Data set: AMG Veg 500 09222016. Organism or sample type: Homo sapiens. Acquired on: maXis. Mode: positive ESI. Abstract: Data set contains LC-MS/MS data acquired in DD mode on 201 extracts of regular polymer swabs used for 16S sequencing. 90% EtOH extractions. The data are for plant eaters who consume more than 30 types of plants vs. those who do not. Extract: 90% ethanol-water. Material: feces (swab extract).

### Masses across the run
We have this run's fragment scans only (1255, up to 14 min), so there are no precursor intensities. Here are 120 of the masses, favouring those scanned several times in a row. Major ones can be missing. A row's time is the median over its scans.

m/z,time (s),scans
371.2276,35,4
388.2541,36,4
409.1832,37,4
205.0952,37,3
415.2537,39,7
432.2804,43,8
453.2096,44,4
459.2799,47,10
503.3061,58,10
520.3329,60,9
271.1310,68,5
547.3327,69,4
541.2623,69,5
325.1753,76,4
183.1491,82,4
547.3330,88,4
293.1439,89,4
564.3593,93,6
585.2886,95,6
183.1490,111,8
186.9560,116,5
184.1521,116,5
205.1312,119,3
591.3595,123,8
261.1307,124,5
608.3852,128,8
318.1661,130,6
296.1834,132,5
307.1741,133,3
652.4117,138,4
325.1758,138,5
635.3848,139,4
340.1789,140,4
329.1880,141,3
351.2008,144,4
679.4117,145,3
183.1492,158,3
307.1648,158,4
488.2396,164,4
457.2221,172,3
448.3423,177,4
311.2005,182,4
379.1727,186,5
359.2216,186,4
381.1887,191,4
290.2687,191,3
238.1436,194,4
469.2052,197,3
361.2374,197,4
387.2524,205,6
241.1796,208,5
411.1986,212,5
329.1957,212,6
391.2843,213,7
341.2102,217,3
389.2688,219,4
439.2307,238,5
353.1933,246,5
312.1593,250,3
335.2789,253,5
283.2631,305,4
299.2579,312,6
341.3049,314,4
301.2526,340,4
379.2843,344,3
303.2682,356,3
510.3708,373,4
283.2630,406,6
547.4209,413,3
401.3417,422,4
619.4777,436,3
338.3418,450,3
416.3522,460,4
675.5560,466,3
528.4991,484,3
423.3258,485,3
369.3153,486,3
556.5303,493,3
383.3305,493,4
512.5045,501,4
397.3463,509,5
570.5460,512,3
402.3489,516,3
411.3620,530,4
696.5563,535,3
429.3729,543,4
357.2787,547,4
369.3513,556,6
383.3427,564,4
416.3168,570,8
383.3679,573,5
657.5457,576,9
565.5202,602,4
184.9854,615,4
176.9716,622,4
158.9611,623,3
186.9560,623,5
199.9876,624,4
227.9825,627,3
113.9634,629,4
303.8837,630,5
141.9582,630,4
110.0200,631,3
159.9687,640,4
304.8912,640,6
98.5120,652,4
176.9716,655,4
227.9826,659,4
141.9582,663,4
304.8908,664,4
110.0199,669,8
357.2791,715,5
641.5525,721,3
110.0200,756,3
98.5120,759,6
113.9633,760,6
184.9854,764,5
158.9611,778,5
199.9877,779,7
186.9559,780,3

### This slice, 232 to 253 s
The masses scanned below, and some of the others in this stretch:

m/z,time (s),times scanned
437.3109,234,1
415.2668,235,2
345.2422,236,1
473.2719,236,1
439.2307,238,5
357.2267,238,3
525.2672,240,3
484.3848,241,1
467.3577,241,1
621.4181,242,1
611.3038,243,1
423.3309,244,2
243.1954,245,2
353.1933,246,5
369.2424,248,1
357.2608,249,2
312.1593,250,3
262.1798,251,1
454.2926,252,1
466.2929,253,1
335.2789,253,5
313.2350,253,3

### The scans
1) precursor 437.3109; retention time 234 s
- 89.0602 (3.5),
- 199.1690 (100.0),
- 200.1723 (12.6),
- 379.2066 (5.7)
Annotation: Tentative formulas, best first: C22H45O8+, score 0.27.

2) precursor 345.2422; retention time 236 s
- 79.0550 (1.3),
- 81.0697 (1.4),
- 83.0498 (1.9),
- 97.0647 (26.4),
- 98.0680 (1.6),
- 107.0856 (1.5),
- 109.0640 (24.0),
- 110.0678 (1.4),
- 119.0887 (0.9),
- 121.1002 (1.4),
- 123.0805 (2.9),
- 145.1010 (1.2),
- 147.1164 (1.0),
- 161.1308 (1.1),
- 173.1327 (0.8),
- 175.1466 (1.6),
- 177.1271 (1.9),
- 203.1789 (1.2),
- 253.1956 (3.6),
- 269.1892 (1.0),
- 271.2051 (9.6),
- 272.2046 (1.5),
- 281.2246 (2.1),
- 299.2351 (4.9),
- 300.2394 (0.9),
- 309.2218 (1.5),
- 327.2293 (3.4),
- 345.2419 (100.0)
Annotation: [M+H]+ of C22H32O3; best candidate, uncertain: 3-oxo-23,24-bisnor-4-cholenoate, CC(C(=O)O)C1CCC2C3CCC4=CC(=O)CCC4(C)C3CCC12C. Estimated probability 0.57. Likely class: Steroids and steroid derivatives.
Ranked candidates for C22H32O3 [M+H]+: 3-oxo-23,24-bisnor-4-cholenoate, CC(C(=O)O)C1CCC2C3CCC4=CC(=O)CCC4(C)C3CCC12C, p=0.57; CC(O)(C=O)C1CCC2C3CCC4=CC(=O)CCC4(C)C3CCC21C, p=0.06; Testosterone propionate, CCC(=O)OC1CCC2C3CC=C4CC(=O)CCC4(C)C3CCC12C, p=0.04; not listed, p=0.33
Assigned peaks: 79.0550: C6H7+; 81.0697: C6H9+; 83.0498: C5H7O+; 97.0647: C6H9O+; 107.0856: C8H11+; 109.0640: C7H9O+; 121.1002: C9H13+; 123.0805: C8H11O+; 145.1010: C11H13+; 177.1271: C12H17O+; 203.1789: C15H23+; 271.2051: C19H27O+ (loss of C3H6O2); 345.2419: precursor

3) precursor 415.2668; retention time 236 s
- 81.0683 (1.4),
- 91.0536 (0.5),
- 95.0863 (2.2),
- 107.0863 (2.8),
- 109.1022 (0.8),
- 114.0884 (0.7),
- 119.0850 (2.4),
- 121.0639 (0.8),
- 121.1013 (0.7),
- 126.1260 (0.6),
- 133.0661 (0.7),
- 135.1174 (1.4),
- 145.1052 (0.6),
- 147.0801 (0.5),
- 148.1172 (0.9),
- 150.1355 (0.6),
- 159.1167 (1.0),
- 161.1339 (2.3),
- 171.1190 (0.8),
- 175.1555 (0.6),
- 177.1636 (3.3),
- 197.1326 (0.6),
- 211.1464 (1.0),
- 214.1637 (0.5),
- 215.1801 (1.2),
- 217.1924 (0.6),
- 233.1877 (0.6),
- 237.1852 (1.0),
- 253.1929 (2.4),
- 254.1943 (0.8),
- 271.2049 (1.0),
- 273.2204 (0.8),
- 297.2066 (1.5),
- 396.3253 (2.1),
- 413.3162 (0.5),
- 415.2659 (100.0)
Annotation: Small ions: 159.1167 C12H15+, 121.1013 C9H13+, 119.0850 C9H11+, 91.0536 C7H7+. Commonly read as 91.0536 (benzyl or tropylium), though other structures fit.

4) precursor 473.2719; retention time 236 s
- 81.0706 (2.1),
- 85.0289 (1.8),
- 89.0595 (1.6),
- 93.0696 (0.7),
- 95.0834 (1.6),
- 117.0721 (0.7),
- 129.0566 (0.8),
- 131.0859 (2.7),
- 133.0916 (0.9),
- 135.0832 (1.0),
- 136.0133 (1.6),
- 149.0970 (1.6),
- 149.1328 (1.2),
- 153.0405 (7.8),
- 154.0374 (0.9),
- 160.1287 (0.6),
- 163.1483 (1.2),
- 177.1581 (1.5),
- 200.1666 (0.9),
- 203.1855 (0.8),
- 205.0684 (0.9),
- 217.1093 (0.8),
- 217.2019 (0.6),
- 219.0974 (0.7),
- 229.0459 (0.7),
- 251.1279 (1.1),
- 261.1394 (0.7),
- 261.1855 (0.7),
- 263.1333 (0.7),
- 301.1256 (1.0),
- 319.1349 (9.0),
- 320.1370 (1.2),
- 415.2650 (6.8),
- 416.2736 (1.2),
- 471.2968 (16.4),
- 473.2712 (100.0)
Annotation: The ion is C22H42NaO9+. A better scan would help confirm this.

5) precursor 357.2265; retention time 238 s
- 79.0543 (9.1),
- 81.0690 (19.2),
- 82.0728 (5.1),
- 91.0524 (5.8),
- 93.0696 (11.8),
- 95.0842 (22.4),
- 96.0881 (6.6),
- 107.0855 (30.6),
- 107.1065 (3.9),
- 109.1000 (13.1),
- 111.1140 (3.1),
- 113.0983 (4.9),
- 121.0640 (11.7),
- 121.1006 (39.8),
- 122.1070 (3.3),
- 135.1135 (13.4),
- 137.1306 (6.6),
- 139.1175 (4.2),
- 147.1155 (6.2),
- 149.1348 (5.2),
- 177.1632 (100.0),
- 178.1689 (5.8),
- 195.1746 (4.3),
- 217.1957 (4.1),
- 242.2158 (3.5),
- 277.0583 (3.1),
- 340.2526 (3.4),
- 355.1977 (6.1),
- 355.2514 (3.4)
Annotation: Ion C19H33O6+, likely [M+H]+ of C19H32O6; structure open. Estimated probability 0.94.
Assigned peaks: 79.0543: C6H7+; 81.0690: C6H9+; 93.0696: C7H9+; 107.0855: C8H11+; 109.1000: C8H13+; 121.0640: C8H9O+; 121.1006: C9H13+; 177.1632: C13H21+; 195.1746: C13H23O+

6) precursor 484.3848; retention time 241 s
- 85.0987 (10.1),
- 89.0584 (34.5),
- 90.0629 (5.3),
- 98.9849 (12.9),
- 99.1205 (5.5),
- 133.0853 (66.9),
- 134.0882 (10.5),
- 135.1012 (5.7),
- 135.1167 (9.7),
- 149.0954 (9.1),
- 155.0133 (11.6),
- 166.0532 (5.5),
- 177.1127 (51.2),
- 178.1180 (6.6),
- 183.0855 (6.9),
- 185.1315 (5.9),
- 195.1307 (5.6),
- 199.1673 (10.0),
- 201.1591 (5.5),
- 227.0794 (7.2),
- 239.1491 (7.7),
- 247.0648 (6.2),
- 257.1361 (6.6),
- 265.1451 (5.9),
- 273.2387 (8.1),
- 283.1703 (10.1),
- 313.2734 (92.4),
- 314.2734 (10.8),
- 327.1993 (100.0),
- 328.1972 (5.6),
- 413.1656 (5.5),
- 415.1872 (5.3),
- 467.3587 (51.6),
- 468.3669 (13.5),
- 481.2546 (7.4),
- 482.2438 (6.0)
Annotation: Ion formula probably C24H54NO8+.

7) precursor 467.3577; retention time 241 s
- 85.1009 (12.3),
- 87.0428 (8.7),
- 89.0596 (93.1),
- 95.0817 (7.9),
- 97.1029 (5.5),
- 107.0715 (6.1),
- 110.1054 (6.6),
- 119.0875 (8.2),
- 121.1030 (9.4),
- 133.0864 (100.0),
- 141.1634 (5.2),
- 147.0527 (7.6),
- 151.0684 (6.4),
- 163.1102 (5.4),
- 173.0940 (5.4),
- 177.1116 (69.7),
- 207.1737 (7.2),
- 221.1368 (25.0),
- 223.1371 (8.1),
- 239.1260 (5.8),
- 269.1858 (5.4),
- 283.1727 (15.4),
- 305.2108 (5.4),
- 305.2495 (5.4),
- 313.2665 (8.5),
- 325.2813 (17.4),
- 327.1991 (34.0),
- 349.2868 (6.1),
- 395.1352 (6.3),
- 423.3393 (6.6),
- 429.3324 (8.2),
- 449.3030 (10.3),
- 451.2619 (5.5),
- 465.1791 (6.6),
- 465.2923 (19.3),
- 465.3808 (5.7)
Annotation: Ion C24H51O8+, likely [M+H]+ of C24H50O8; structure open. Estimated probability 0.91. Likely class: Organooxygen compounds.
Ranked candidates for C24H50O8 [M+H]+: CCCCCCCCCCOCCOCCOCCOCCOCCOCCOCCO, p=0.16; not listed, p=0.84
Assigned peaks: 85.1009: C6H13+; 89.0596: C4H9O2+; 133.0864: C6H13O3+; 141.1634: C10H21+; 177.1116: C8H17O4+; 207.1737: C14H23O+

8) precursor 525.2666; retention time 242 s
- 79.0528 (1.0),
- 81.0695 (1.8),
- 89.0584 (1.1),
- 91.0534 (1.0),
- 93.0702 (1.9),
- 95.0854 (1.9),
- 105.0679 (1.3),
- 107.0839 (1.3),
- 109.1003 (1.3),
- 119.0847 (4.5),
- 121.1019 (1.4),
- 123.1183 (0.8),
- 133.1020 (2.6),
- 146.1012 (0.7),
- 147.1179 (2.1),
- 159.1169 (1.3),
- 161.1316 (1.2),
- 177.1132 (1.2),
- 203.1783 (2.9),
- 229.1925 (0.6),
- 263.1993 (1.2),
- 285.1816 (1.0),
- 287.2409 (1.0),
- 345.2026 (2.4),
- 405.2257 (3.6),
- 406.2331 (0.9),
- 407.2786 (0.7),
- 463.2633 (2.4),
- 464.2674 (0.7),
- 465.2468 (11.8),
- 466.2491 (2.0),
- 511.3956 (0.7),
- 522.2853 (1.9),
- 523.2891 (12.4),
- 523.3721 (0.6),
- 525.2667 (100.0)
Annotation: Mass differences fit C6H12O6 to 345.2026. Small ions: 159.1169 C12H15+, 95.0854 C7H11+, 93.0702 C7H9+, 81.0695 C6H9+.

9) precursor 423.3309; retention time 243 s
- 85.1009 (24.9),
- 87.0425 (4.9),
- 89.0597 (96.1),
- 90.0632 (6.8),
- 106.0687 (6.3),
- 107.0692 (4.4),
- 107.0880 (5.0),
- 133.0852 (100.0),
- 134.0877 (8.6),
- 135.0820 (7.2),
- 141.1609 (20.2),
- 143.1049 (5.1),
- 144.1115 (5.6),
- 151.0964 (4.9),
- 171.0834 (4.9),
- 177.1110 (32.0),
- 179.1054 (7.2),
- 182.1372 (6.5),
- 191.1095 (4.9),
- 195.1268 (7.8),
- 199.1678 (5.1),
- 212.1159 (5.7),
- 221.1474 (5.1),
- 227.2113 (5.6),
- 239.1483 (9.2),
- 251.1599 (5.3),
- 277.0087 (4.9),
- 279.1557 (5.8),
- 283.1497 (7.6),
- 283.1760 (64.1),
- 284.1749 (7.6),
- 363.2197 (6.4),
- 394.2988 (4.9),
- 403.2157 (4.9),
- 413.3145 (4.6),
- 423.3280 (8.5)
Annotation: Ion C22H47O7+, likely [M+H]+ of C22H46O7; structure open. A better scan would help confirm this. Estimated probability 0.73.
Ranked candidates for C22H46O7 [M+H]+: CCCCCCCCCCOCCOCCOCCOCCOCCOCCO, p=0.28; OCCCCCCCCCCCCOCCOCCOCCOCCOCCO, p=0.04; not listed, p=0.68
Assigned peaks: 85.1009: C6H13+; 89.0597: C4H9O2+; 107.0692: C4H11O3+; 133.0852: C6H13O3+; 151.0964: C6H15O4+; 177.1110: C8H17O4+; 179.1054: C11H15O2+; 239.1483: C10H23O6+; 423.3280: precursor

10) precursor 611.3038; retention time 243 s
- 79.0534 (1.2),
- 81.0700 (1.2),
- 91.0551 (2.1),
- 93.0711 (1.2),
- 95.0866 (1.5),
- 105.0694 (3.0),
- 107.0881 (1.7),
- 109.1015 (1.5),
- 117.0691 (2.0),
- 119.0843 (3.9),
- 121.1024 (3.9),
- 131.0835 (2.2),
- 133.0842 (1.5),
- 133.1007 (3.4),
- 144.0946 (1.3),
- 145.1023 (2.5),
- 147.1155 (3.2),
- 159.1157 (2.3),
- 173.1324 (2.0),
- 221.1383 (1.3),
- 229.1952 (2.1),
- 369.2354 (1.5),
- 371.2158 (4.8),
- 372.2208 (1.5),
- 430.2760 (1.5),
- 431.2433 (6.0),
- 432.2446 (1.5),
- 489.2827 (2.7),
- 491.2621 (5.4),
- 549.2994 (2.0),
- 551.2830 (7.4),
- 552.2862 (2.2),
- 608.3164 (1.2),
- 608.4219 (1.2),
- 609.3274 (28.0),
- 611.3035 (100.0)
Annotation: Mass differences fit C2H4O2 to 551.2830. Small ions: 173.1324 C13H17+, 133.1007 C10H13+, 117.0691 C9H9+, 105.0694 C8H9+.

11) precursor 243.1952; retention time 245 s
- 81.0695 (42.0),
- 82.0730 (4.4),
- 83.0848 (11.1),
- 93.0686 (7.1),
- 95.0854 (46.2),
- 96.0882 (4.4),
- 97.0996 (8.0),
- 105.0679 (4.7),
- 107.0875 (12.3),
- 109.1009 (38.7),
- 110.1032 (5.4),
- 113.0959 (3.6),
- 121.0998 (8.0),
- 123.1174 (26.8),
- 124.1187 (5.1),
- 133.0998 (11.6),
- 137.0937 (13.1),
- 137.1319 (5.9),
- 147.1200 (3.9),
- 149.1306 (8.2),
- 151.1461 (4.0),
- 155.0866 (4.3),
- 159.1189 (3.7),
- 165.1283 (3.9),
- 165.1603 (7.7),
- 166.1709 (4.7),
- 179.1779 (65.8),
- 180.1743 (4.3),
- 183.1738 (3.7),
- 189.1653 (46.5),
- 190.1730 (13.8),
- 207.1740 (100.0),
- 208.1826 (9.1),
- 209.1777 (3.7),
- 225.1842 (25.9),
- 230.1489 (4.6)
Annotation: Mass differences fit H2O to 225.1842, 2 H2O to 207.1740, CH2O2 + H2O to 179.1779. Small ions: 137.1319 C10H17+, 109.1009 C8H13+, 95.0854 C7H11+, 81.0695 C6H9+.

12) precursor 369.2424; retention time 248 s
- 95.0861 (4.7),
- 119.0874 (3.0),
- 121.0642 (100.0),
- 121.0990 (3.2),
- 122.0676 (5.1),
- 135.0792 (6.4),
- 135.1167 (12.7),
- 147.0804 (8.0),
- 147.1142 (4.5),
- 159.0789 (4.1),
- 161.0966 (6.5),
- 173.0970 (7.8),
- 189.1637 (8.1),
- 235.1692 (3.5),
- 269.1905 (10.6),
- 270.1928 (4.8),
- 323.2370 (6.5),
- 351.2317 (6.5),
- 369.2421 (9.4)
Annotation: Ion C24H33O3+, likely [M+H]+ of C24H32O3; structure open. Estimated probability 0.96. Likely class: Steroids and steroid derivatives.
Ranked candidates for C24H32O3 [M+H]+: CC(C=CC(=O)O)C1CCC2C3CCC4=CC(=O)C=CC4(C)C3CCC12C, p=0.47; not listed, p=0.53
Assigned peaks: 95.0861: C7H11+; 121.0642: C8H9O+; 135.0792: C9H11O+; 135.1167: C10H15+; 147.0804: C10H11O+; 161.0966: C11H13O+; 189.1637: C14H21+; 323.2370: C23H31O+ (loss of CH2O2); 351.2317: C24H31O2+ (loss of H2O)

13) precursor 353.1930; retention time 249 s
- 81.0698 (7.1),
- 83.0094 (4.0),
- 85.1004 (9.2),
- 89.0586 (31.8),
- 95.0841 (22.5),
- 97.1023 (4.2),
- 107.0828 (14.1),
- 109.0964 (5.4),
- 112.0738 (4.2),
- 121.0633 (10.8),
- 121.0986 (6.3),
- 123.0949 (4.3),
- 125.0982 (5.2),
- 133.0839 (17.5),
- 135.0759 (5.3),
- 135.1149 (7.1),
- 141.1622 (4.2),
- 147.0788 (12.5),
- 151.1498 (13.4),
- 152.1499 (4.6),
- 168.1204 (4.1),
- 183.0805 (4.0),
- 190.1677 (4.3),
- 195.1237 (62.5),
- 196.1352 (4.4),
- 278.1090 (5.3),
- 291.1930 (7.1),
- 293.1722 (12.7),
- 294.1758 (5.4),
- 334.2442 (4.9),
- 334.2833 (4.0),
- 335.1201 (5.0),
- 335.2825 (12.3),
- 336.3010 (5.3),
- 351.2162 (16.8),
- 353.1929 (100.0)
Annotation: Ion formula probably C17H30NaO6+. A better scan would help confirm this.

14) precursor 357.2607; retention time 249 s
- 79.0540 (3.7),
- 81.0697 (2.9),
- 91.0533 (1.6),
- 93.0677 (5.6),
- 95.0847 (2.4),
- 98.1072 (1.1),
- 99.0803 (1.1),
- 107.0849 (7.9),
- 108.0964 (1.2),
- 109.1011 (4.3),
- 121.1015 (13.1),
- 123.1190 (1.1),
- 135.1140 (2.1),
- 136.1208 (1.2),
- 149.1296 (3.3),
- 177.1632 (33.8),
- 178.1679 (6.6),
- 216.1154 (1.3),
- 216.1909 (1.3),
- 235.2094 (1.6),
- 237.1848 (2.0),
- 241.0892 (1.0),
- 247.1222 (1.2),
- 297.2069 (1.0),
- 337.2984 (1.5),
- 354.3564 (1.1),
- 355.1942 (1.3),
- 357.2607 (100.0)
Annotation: Ion C18H38NaO5+, likely [M+Na]+ of C18H38O5; structure open. Estimated probability 0.92. Likely class: Organooxygen compounds. This ion alone may not settle the call.
Assigned peaks: 79.0540: C6H7+; 81.0697: C6H9+; 91.0533: C7H7+; 95.0847: C7H11+; 107.0849: C8H11+; 109.1011: C8H13+; 121.1015: C9H13+; 177.1632: C13H21+; 237.1848: C15H25O2+; 357.2607: precursor

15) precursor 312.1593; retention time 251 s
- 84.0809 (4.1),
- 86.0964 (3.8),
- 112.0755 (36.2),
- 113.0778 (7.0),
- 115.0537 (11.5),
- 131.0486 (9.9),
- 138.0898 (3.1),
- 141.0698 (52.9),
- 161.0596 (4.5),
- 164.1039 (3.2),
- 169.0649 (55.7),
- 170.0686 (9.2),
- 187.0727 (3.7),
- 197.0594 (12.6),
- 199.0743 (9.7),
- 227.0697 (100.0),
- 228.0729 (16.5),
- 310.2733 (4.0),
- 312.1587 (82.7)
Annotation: [M+H]+ of C19H21NO3, probably Piperettine, O=C(C=CC=CC=Cc1ccc2c(c1)OCO2)N1CCCCC1. Estimated probability 0.71. Likely class: Benzodioxoles.
Ranked candidates for C19H21NO3 [M+H]+: Piperettine, O=C(C=CC=CC=Cc1ccc2c(c1)OCO2)N1CCCCC1, p=0.71; not listed, p=0.29
Assigned peaks: 84.0809: C5H10N+ tetrahydropyridinium (piperidine type); 112.0755: C6H10NO+ from *C(=O)N1CCCCC1; 115.0537: C9H7+; 131.0486: C9H7O+; 141.0698: C11H9+; 161.0596: C10H9O2+; 169.0649: C12H9O+; 197.0594: C13H9O2+; 199.0743: C13H11O2+ from *C=CC=CC=Cc1ccc2c(c1)OCO2; 227.0697: C14H11O3+ from *C(=O)C=CC=CC=Cc1ccc2c(c1)OCO2; 312.1587: precursor

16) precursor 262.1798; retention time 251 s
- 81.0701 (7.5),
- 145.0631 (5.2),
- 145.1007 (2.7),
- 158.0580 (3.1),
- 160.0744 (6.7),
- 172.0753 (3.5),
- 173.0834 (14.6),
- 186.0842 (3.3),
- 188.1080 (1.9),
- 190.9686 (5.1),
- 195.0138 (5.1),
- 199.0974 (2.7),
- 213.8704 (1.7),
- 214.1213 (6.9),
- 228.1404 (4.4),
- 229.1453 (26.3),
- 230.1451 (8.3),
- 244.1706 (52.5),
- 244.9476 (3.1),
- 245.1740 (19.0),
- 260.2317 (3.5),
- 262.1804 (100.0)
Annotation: The ion is C16H24NO2+. A better scan would help confirm this.

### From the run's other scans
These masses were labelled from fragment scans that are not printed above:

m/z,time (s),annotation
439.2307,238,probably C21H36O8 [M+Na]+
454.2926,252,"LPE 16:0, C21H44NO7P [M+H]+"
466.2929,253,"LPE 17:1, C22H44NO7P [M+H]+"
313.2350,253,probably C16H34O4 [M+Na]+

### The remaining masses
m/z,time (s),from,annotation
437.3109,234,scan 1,unknown
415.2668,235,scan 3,unknown
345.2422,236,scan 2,"tentatively 3-oxo-23,24-bisnor-4-cholenoate, C22H32O3 [M+H]+"
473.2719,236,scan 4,probably C22H42NaO9+
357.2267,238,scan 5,probably C19H32O6 [M+H]+
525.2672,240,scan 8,unknown
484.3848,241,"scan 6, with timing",probably [M+NH4]+ of the molecule that gives 467.3577 (C24H50O8)
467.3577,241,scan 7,probably C24H50O8 [M+H]+
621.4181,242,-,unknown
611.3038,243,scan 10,unknown
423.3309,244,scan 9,probably C22H46O7 [M+H]+
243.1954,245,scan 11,unknown
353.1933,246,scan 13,tentatively C17H30NaO6+
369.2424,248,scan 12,probably C24H32O3 [M+H]+
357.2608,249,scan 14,probably C18H38O5 [M+Na]+
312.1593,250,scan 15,"likely Piperettine, C19H21NO3 [M+H]+"
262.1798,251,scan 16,probably C16H24NO2+
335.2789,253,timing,probably [M+H]+ of the molecule that gives 357.2608 (C18H38O5)

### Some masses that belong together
- At 241 s, 2 masses probably come from one molecule, C24H50O8: 467.3577 [M+H]+ and 484.3848 [M+NH4]+.
- At 249 s, 2 masses probably come from one molecule, C18H38O5: 357.2608 [M+Na]+ and 335.2789 [M+H]+.